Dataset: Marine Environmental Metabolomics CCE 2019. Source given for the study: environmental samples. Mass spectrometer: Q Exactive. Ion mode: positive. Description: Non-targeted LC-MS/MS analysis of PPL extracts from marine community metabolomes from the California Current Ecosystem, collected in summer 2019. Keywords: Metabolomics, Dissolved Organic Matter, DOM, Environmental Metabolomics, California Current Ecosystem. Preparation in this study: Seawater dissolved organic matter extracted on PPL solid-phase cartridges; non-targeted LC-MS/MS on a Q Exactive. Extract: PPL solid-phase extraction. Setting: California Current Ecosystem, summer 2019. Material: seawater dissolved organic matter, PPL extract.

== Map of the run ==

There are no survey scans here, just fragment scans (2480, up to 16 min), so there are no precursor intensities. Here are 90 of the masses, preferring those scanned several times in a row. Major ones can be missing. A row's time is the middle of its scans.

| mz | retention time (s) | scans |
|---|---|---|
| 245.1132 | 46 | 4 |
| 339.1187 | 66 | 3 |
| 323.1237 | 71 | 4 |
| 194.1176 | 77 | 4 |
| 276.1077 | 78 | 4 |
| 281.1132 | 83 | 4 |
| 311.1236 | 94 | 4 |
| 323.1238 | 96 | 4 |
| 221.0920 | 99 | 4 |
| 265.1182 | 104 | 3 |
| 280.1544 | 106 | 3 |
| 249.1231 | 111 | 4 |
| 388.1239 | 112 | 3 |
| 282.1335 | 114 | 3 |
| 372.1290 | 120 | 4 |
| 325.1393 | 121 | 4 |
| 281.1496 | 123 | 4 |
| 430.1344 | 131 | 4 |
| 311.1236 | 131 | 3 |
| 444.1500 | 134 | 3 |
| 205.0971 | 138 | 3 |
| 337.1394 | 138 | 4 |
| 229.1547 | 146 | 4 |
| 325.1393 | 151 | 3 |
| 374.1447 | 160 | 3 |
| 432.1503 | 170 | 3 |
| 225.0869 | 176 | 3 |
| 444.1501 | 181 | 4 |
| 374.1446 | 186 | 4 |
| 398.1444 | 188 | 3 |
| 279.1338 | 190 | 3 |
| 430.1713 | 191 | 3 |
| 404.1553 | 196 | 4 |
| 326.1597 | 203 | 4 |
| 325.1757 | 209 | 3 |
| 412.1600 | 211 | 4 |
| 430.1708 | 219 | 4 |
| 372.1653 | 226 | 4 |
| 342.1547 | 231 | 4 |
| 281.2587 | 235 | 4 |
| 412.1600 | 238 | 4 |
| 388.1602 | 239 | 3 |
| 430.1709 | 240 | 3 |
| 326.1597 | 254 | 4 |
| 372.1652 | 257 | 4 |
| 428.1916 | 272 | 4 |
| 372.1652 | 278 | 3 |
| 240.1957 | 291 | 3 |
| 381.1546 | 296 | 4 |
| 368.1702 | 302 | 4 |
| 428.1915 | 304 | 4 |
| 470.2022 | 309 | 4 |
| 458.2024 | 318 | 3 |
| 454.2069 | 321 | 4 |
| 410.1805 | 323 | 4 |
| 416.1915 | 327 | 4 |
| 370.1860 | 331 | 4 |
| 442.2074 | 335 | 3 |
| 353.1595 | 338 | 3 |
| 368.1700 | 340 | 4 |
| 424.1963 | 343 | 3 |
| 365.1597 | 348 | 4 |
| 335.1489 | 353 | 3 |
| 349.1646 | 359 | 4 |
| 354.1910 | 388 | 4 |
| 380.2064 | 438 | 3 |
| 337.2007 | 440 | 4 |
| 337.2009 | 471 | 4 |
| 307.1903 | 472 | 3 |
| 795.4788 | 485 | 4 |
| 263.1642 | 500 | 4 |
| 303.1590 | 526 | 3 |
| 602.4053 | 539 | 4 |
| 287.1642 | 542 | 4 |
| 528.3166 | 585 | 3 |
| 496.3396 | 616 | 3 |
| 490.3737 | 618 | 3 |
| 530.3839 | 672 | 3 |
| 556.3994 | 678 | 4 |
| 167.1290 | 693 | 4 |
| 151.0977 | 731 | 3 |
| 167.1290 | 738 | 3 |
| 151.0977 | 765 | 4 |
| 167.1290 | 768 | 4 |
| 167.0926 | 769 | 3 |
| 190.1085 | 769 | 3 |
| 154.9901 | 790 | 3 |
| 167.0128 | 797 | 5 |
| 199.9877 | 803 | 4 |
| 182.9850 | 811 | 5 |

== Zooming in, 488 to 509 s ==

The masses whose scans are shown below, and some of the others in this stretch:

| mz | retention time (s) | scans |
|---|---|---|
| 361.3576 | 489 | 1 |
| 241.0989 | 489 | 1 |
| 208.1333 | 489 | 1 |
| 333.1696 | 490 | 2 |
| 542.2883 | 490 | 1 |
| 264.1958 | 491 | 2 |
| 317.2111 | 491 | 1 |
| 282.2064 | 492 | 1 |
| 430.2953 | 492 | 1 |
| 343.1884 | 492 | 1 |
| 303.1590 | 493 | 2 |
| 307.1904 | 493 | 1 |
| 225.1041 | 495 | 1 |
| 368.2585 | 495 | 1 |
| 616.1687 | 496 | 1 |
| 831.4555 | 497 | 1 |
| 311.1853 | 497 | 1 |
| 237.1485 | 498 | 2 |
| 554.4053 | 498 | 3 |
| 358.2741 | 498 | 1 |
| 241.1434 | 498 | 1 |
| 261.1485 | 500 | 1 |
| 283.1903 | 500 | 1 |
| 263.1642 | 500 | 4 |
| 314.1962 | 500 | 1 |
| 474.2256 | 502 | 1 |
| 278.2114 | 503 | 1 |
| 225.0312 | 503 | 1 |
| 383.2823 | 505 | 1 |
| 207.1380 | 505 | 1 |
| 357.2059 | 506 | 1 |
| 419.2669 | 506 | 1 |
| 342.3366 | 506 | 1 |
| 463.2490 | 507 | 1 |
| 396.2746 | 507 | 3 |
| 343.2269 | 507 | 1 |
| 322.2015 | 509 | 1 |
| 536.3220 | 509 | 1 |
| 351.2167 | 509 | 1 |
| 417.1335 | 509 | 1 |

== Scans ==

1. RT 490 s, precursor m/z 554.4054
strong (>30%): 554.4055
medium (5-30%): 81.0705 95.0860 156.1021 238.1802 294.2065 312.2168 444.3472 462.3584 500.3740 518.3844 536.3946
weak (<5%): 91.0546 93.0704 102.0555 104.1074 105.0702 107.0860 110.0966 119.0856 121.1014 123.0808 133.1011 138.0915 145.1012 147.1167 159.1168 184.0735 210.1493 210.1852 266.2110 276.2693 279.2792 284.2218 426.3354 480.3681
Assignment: Likely formula C31H55NO7 ([M+H]+, ion C31H56NO7+).
Assigned peaks:
  81.0705 C6H9+
  91.0546 C7H7+
  93.0704 C7H9+
  95.0860 C7H11+
  102.0555 C4H8NO2+
  104.1074 C5H14NO+
  105.0702 C8H9+
  107.0860 C8H11+
  110.0966 C7H12N+
  119.0856 C9H11+
  123.0808 C8H11O+
  138.0915 C8H12NO+
  147.1167 C11H15+
  156.1021 C8H14NO2+
  159.1168 C12H15+
  210.1493 C12H20NO2+
  210.1852 C13H24NO+
  238.1802 C14H24NO2+
  276.2693 C19H34N+
  294.2065 C17H28NO3+
  444.3472 C28H46NO3+
  462.3584 C28H48NO4+
  500.3740 C31H50NO4+
  518.3844 C31H52NO5+
  536.3946 C31H54NO6+
  554.4055 C31H56NO7+ (precursor)

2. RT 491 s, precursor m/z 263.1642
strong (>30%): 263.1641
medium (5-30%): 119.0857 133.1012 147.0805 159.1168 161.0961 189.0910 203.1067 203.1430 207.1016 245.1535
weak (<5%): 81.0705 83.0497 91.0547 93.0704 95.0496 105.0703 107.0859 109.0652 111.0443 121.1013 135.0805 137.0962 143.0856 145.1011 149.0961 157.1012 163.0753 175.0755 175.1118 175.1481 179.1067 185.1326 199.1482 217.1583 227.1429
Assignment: The ion is C16H23O3+.
Assigned peaks:
  81.0705 C6H9+
  83.0497 C5H7O+
  91.0547 C7H7+
  93.0704 C7H9+
  95.0496 C6H7O+
  105.0703 C8H9+
  107.0859 C8H11+
  109.0652 C7H9O+
  111.0443 C6H7O2+
  119.0857 C9H11+
  135.0805 C9H11O+
  137.0962 C9H13O+
  143.0856 C11H11+
  147.0805 C10H11O+
  149.0961 C10H13O+
  159.1168 C12H15+
  161.0961 C11H13O+
  163.0753 C10H11O2+
  175.0755 C11H11O2+
  175.1118 C12H15O+
  175.1481 C13H19+
  179.1067 C11H15O2+
  185.1326 C14H17+
  189.0910 C12H13O2+
  199.1482 C15H19+
  203.1067 C13H15O2+
  203.1430 C14H19O+
  207.1016 C12H15O3+
  217.1583 C15H21O+
  227.1429 C16H19O+
  245.1535 C16H21O2+
  263.1641 C16H23O3+ (precursor)

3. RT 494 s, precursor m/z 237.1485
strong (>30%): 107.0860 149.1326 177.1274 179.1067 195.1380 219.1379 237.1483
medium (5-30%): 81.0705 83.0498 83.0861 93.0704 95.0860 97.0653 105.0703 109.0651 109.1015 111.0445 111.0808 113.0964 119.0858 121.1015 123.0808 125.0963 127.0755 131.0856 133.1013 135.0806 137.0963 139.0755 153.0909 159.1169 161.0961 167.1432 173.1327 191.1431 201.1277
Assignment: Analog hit: Dihydroartemisinin | CC1CCC2C(C)C(O)OC3OC4(C)CCC1C32OO4 | [M+H-2H2O]+ | delta -12.0000 | -C. Ion formula C14H21O3+. The scaffold is a hypothesis.
Assigned peaks:
  81.0705 C6H9+
  83.0498 C5H7O+
  83.0861 C6H11+
  93.0704 C7H9+
  95.0860 C7H11+
  97.0653 C6H9O+
  105.0703 C8H9+
  107.0860 C8H11+
  109.0651 C7H9O+
  109.1015 C8H13+
  111.0808 C7H11O+
  119.0858 C9H11+
  123.0808 C8H11O+
  131.0856 C10H11+
  135.0806 C9H11O+
  137.0963 C9H13O+
  139.0755 C8H11O2+
  149.1326 C11H17+
  159.1169 C12H15+
  161.0961 C11H13O+
  173.1327 C13H17+
  177.1274 C12H17O+
  179.1067 C11H15O2+
  191.1431 C13H19O+
  201.1277 C14H17O+
  219.1379 C14H19O2+
  237.1483 C14H21O3+ (precursor)

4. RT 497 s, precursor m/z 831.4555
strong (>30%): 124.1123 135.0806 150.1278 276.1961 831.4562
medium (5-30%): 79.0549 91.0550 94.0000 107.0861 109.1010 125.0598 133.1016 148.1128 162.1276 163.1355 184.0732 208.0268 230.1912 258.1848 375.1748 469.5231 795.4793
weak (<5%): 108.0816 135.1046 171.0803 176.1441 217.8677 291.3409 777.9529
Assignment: Fragments with one fitting formula: 150.1278 C10H16N+, 148.1128 C10H14N+, 135.0806 C9H11O+, 125.0598 C7H9O2+, 124.1123 C8H14N+, 109.1010 C8H13+, 107.0861 C8H11+, 79.0549 C6H7+. No formula scored well. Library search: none.

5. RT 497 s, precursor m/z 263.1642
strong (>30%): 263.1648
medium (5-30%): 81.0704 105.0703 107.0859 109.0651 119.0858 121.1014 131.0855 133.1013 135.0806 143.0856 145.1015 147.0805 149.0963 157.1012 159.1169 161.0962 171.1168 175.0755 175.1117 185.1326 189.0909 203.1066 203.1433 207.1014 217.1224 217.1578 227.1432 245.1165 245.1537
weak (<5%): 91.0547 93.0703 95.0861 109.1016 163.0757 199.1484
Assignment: Level 3: related to the [M+H]+ ion of Damsin, C=C1C(=O)OC2C1CCC(C)C1CCC(=O)C12C, with +CH2 (+14.0157 Da). Likely C16H22O3, observed as [M+H]+. The link is tentative.
Assigned peaks:
  81.0704 C6H9+
  91.0547 C7H7+
  93.0703 C7H9+
  95.0861 C7H11+
  105.0703 C8H9+
  107.0859 C8H11+
  109.0651 C7H9O+
  109.1016 C8H13+
  119.0858 C9H11+
  131.0855 C10H11+
  135.0806 C9H11O+
  143.0856 C11H11+
  147.0805 C10H11O+
  149.0963 C10H13O+
  159.1169 C12H15+
  161.0962 C11H13O+
  171.1168 C13H15+
  175.0755 C11H11O2+
  175.1117 C12H15O+
  185.1326 C14H17+
  189.0909 C12H13O2+
  199.1484 C15H19+
  203.1066 C13H15O2+
  203.1433 C14H19O+
  227.1432 C16H19O+
  245.1537 C16H21O2+
  263.1648 C16H23O3+ (precursor)

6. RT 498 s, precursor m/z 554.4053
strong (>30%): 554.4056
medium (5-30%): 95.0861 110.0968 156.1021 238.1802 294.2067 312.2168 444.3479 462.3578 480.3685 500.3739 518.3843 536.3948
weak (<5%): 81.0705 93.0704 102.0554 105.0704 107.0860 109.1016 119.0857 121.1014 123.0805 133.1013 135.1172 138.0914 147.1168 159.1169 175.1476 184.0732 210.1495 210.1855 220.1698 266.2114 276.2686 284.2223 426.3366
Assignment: Likely formula C31H55NO7 ([M+H]+, ion C31H56NO7+).
Assigned peaks:
  81.0705 C6H9+
  93.0704 C7H9+
  95.0861 C7H11+
  102.0554 C4H8NO2+
  105.0704 C8H9+
  107.0860 C8H11+
  109.1016 C8H13+
  110.0968 C7H12N+
  119.0857 C9H11+
  123.0805 C8H11O+
  135.1172 C10H15+
  138.0914 C8H12NO+
  147.1168 C11H15+
  156.1021 C8H14NO2+
  159.1169 C12H15+
  210.1495 C12H20NO2+
  210.1855 C13H24NO+
  220.1698 C14H22NO+
  238.1802 C14H24NO2+
  266.2114 C16H28NO2+
  276.2686 C19H34N+
  284.2223 C16H30NO3+
  294.2067 C17H28NO3+
  426.3366 C28H44NO2+
  444.3479 C28H46NO3+
  462.3578 C28H48NO4+
  480.3685 C28H50NO5+
  500.3739 C31H50NO4+
  518.3843 C31H52NO5+
  536.3948 C31H54NO6+
  554.4056 C31H56NO7+ (precursor)

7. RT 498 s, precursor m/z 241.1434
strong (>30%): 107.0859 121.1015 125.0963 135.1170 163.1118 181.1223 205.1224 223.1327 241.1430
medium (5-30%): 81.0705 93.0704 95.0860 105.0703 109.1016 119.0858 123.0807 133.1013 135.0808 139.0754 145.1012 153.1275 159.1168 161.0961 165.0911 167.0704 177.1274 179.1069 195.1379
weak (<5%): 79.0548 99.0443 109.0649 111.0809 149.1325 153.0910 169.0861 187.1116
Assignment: Likely formula C13H20O4 ([M+H]+, ion C13H21O4+).
Assigned peaks:
  81.0705 C6H9+
  93.0704 C7H9+
  95.0860 C7H11+
  99.0443 C5H7O2+
  105.0703 C8H9+
  107.0859 C8H11+
  109.1016 C8H13+
  119.0858 C9H11+
  123.0807 C8H11O+
  125.0963 C8H13O+
  135.0808 C9H11O+
  135.1170 C10H15+
  139.0754 C8H11O2+
  153.0910 C9H13O2+
  153.1275 C10H17O+
  159.1168 C12H15+
  161.0961 C11H13O+
  163.1118 C11H15O+
  165.0911 C10H13O2+
  167.0704 C9H11O3+
  169.0861 C9H13O3+
  177.1274 C12H17O+
  179.1069 C11H15O2+
  181.1223 C11H17O2+
  187.1116 C13H15O+
  195.1379 C12H19O2+
  205.1224 C13H17O2+
  223.1327 C13H19O3+
  241.1430 C13H21O4+ (precursor)

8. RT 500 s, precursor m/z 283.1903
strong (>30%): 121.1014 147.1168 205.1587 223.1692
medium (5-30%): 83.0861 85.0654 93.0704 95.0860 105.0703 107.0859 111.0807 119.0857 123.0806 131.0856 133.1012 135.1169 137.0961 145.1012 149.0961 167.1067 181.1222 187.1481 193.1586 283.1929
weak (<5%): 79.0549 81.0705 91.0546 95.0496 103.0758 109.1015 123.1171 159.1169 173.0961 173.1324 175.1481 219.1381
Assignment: Likely formula C16H26O4 ([M+H]+, ion C16H27O4+).
Assigned peaks:
  81.0705 C6H9+
  83.0861 C6H11+
  85.0654 C5H9O+
  93.0704 C7H9+
  95.0860 C7H11+
  103.0758 C5H11O2+
  105.0703 C8H9+
  107.0859 C8H11+
  109.1015 C8H13+
  111.0807 C7H11O+
  119.0857 C9H11+
  123.0806 C8H11O+
  131.0856 C10H11+
  135.1169 C10H15+
  137.0961 C9H13O+
  147.1168 C11H15+
  149.0961 C10H13O+
  167.1067 C10H15O2+
  181.1222 C11H17O2+
  187.1481 C14H19+
  193.1586 C13H21O+
  205.1587 C14H21O+
  219.1381 C14H19O2+
  223.1692 C14H23O2+
  283.1929 C16H27O4+ (precursor)

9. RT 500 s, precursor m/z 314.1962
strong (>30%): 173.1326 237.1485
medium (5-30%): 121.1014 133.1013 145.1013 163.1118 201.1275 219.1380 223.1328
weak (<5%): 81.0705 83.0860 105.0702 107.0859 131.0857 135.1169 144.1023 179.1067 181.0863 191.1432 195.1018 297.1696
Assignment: The ion is C16H28NO5+.
Assigned peaks:
  135.1169 C10H15+
  163.1118 C11H15O+
  173.1326 C13H17+
  191.1432 C13H19O+
  201.1275 C14H17O+
  219.1380 C14H19O2+
  223.1328 C13H19O3+
  237.1485 C14H21O3+
  297.1696 C16H25O5+

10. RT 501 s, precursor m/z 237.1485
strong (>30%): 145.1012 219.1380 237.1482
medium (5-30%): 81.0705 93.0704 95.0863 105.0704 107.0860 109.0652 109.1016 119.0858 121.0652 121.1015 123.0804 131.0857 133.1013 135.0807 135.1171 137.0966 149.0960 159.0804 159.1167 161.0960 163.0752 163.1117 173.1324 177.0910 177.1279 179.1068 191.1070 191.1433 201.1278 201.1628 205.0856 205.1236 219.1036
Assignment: The ion is C14H21O3+.
Assigned peaks:
  81.0705 C6H9+
  93.0704 C7H9+
  95.0863 C7H11+
  105.0704 C8H9+
  107.0860 C8H11+
  109.0652 C7H9O+
  109.1016 C8H13+
  119.0858 C9H11+
  121.0652 C8H9O+
  123.0804 C8H11O+
  131.0857 C10H11+
  135.0807 C9H11O+
  135.1171 C10H15+
  137.0966 C9H13O+
  149.0960 C10H13O+
  159.0804 C11H11O+
  159.1167 C12H15+
  161.0960 C11H13O+
  163.0752 C10H11O2+
  163.1117 C11H15O+
  173.1324 C13H17+
  177.0910 C11H13O2+
  177.1279 C12H17O+
  179.1068 C11H15O2+
  191.1070 C12H15O2+
  191.1433 C13H19O+
  201.1278 C14H17O+
  205.1236 C13H17O2+
  219.1380 C14H19O2+
  237.1482 C14H21O3+ (precursor)

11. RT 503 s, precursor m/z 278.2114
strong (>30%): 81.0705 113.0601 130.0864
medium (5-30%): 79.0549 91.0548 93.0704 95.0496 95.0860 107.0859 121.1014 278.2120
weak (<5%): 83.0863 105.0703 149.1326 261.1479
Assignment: The ion is C17H28NO2+.
Assigned peaks:
  79.0549 C6H7+
  81.0705 C6H9+
  83.0863 C6H11+
  91.0548 C7H7+
  93.0704 C7H9+
  95.0496 C6H7O+
  95.0860 C7H11+
  107.0859 C8H11+
  113.0601 C6H9O2+
  130.0864 C6H12NO2+
  278.2120 C17H28NO2+ (precursor)

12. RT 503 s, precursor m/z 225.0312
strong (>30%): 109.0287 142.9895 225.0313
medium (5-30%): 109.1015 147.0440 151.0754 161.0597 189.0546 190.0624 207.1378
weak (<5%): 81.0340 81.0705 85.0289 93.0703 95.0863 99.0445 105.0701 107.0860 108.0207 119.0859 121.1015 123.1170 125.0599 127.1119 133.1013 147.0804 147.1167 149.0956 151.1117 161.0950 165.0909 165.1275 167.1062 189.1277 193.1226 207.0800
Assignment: Likely formula C11H9ClO3 ([M+H]+, ion C11H10ClO3+).
Assigned peaks:
  99.0445 C5H7O2+
  109.0287 C6H5O2+
  142.9895 C6H4ClO2+
  147.0440 C9H7O2+
  161.0597 C10H9O2+
  189.0546 C11H9O3+
  190.0624 C11H10O3+•
  225.0313 C11H10ClO3+ (precursor)

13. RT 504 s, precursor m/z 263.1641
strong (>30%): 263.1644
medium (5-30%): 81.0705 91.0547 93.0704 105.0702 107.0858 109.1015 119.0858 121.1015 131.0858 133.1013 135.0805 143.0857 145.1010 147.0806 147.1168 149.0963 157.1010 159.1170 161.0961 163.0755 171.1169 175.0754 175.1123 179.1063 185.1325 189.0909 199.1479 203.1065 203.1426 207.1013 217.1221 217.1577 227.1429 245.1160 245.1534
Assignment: The ion is C16H23O3+.
Assigned peaks:
  81.0705 C6H9+
  91.0547 C7H7+
  93.0704 C7H9+
  105.0702 C8H9+
  107.0858 C8H11+
  109.1015 C8H13+
  119.0858 C9H11+
  131.0858 C10H11+
  135.0805 C9H11O+
  143.0857 C11H11+
  147.0806 C10H11O+
  147.1168 C11H15+
  149.0963 C10H13O+
  159.1170 C12H15+
  161.0961 C11H13O+
  163.0755 C10H11O2+
  171.1169 C13H15+
  175.0754 C11H11O2+
  175.1123 C12H15O+
  179.1063 C11H15O2+
  185.1325 C14H17+
  189.0909 C12H13O2+
  199.1479 C15H19+
  203.1065 C13H15O2+
  207.1013 C12H15O3+
  217.1221 C14H17O2+
  227.1429 C16H19O+
  245.1534 C16H21O2+
  263.1644 C16H23O3+ (precursor)

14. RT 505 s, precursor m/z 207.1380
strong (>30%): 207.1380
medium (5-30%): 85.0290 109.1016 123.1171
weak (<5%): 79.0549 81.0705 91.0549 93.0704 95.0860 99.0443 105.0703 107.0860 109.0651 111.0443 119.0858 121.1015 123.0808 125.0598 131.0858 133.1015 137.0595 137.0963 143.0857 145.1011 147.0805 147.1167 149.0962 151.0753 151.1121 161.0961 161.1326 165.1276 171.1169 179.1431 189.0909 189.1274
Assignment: The ion is C13H19O2+.
Assigned peaks:
  79.0549 C6H7+
  81.0705 C6H9+
  85.0290 C4H5O2+
  91.0549 C7H7+
  93.0704 C7H9+
  95.0860 C7H11+
  99.0443 C5H7O2+
  105.0703 C8H9+
  107.0860 C8H11+
  109.0651 C7H9O+
  109.1016 C8H13+
  119.0858 C9H11+
  123.0808 C8H11O+
  123.1171 C9H15+
  131.0858 C10H11+
  137.0595 C8H9O2+
  137.0963 C9H13O+
  143.0857 C11H11+
  147.0805 C10H11O+
  147.1167 C11H15+
  149.0962 C10H13O+
  151.0753 C9H11O2+
  151.1121 C10H15O+
  161.0961 C11H13O+
  161.1326 C12H17+
  165.1276 C11H17O+
  171.1169 C13H15+
  189.1274 C13H17O+
  207.1380 C13H19O2+ (precursor)

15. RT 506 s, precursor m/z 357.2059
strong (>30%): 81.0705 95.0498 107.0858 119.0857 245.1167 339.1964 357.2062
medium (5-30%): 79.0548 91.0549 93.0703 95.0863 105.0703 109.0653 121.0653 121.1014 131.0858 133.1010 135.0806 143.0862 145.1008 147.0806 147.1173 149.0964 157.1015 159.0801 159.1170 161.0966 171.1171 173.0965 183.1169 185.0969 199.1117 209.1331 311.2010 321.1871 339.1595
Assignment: The ion is C22H29O4+.
Assigned peaks:
  79.0548 C6H7+
  81.0705 C6H9+
  91.0549 C7H7+
  93.0703 C7H9+
  95.0498 C6H7O+
  95.0863 C7H11+
  105.0703 C8H9+
  107.0858 C8H11+
  109.0653 C7H9O+
  119.0857 C9H11+
  121.0653 C8H9O+
  131.0858 C10H11+
  135.0806 C9H11O+
  143.0862 C11H11+
  147.0806 C10H11O+
  147.1173 C11H15+
  149.0964 C10H13O+
  159.0801 C11H11O+
  159.1170 C12H15+
  161.0966 C11H13O+
  171.1171 C13H15+
  173.0965 C12H13O+
  183.1169 C14H15+
  185.0969 C13H13O+
  199.1117 C14H15O+
  209.1331 C16H17+
  311.2010 C21H27O2+
  339.1964 C22H27O3+
  357.2062 C22H29O4+ (precursor)

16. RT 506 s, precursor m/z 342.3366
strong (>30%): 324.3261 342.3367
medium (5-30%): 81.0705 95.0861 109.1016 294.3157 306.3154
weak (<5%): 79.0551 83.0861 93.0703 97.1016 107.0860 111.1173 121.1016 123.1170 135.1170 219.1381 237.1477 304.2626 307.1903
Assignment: Likely formula C21H43NO2 ([M+H]+, ion C21H44NO2+).
Assigned peaks:
  81.0705 C6H9+
  83.0861 C6H11+
  95.0861 C7H11+
  97.1016 C7H13+
  107.0860 C8H11+
  109.1016 C8H13+
  123.1170 C9H15+
  294.3157 C20H40N+
  324.3261 C21H42NO+
  342.3367 C21H44NO2+ (precursor)

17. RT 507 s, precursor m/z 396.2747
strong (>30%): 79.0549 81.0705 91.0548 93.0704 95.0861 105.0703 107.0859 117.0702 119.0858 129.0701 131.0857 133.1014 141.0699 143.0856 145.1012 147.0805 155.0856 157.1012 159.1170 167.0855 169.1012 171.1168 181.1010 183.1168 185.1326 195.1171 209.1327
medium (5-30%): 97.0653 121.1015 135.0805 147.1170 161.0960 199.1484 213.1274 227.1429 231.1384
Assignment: The ion is C22H38NO5+.
Assigned peaks:
  79.0549 C6H7+
  81.0705 C6H9+
  91.0548 C7H7+
  93.0704 C7H9+
  95.0861 C7H11+
  97.0653 C6H9O+
  105.0703 C8H9+
  107.0859 C8H11+
  117.0702 C9H9+
  119.0858 C9H11+
  129.0701 C10H9+
  131.0857 C10H11+
  135.0805 C9H11O+
  141.0699 C11H9+
  143.0856 C11H11+
  147.0805 C10H11O+
  147.1170 C11H15+
  155.0856 C12H11+
  159.1170 C12H15+
  161.0960 C11H13O+
  167.0855 C13H11+
  169.1012 C13H13+
  171.1168 C13H15+
  181.1010 C14H13+
  183.1168 C14H15+
  185.1326 C14H17+
  195.1171 C15H15+
  199.1484 C15H19+
  209.1327 C16H17+
  213.1274 C15H17O+

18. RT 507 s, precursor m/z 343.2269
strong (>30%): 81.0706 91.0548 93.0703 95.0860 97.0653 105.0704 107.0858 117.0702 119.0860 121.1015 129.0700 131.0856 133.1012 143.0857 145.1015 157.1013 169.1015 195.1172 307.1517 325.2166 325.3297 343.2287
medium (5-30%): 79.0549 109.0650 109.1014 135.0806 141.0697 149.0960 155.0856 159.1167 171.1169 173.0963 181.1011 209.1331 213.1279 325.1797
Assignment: The ion is C22H31O3+.
Ranked candidates for C22H32O4 [M+H-H2O]+:
  0.14 Iloprost, CC#CCC(C)C(O)C=CC1C(O)CC2CC(=CCCCC(=O)O)CC21
  0.86 other
Assigned peaks:
  79.0549 C6H7+
  81.0706 C6H9+
  91.0548 C7H7+
  93.0703 C7H9+
  95.0860 C7H11+
  97.0653 C6H9O+
  105.0704 C8H9+
  107.0858 C8H11+
  109.0650 C7H9O+
  109.1014 C8H13+
  117.0702 C9H9+
  119.0860 C9H11+
  129.0700 C10H9+
  131.0856 C10H11+
  135.0806 C9H11O+
  141.0697 C11H9+
  143.0857 C11H11+
  149.0960 C10H13O+
  155.0856 C12H11+
  159.1167 C12H15+
  169.1015 C13H13+
  171.1169 C13H15+
  173.0963 C12H13O+
  181.1011 C14H13+
  195.1172 C15H15+
  209.1331 C16H17+
  213.1279 C15H17O+
  325.2166 C22H29O2+
  343.2287 C22H31O3+ (precursor)

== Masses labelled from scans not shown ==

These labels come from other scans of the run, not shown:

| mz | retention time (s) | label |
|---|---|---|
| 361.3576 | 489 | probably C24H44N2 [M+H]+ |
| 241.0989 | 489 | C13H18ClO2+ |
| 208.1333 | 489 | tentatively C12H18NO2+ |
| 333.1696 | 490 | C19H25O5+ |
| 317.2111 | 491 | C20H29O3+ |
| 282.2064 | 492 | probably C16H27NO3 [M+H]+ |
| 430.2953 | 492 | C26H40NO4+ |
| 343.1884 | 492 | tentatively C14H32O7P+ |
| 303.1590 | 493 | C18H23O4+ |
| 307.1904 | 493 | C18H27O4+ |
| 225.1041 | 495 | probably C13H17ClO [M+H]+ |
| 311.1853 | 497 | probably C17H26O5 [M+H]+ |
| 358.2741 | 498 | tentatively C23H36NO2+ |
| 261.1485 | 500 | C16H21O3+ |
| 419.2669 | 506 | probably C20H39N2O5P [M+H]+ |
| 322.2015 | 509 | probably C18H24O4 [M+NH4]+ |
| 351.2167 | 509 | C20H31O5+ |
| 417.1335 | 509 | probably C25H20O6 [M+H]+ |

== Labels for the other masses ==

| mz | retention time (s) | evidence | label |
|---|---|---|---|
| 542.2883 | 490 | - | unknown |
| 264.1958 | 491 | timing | probably [M+H-H2O]+ of the molecule that gives 282.2064 (C16H27NO3) |
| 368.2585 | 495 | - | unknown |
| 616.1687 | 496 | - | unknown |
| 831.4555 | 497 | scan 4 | unknown |
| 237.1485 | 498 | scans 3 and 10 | C14H21O3+ |
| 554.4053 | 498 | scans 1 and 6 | probably C31H55NO7 [M+H]+ |
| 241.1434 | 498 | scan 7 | probably C13H20O4 [M+H]+ |
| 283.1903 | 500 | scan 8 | probably C16H26O4 [M+H]+ |
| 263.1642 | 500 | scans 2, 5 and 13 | probably C16H22O3 [M+H]+ |
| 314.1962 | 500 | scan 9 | C16H28NO5+ |
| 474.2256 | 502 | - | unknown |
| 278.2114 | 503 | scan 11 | C17H28NO2+ |
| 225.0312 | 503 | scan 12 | probably C11H9ClO3 [M+H]+ |
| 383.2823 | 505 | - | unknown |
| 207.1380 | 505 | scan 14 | C13H19O2+ |
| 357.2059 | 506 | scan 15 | C22H29O4+ |
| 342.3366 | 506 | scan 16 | probably C21H43NO2 [M+H]+ |
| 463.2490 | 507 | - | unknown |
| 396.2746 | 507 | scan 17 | C22H38NO5+ |
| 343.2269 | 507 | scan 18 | C22H31O3+ |
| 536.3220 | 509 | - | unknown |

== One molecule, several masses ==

- At 492 s, 2 masses probably come from one molecule, C16H27NO3: 282.2064 [M+H]+ and 264.1958 [M+H-H2O]+.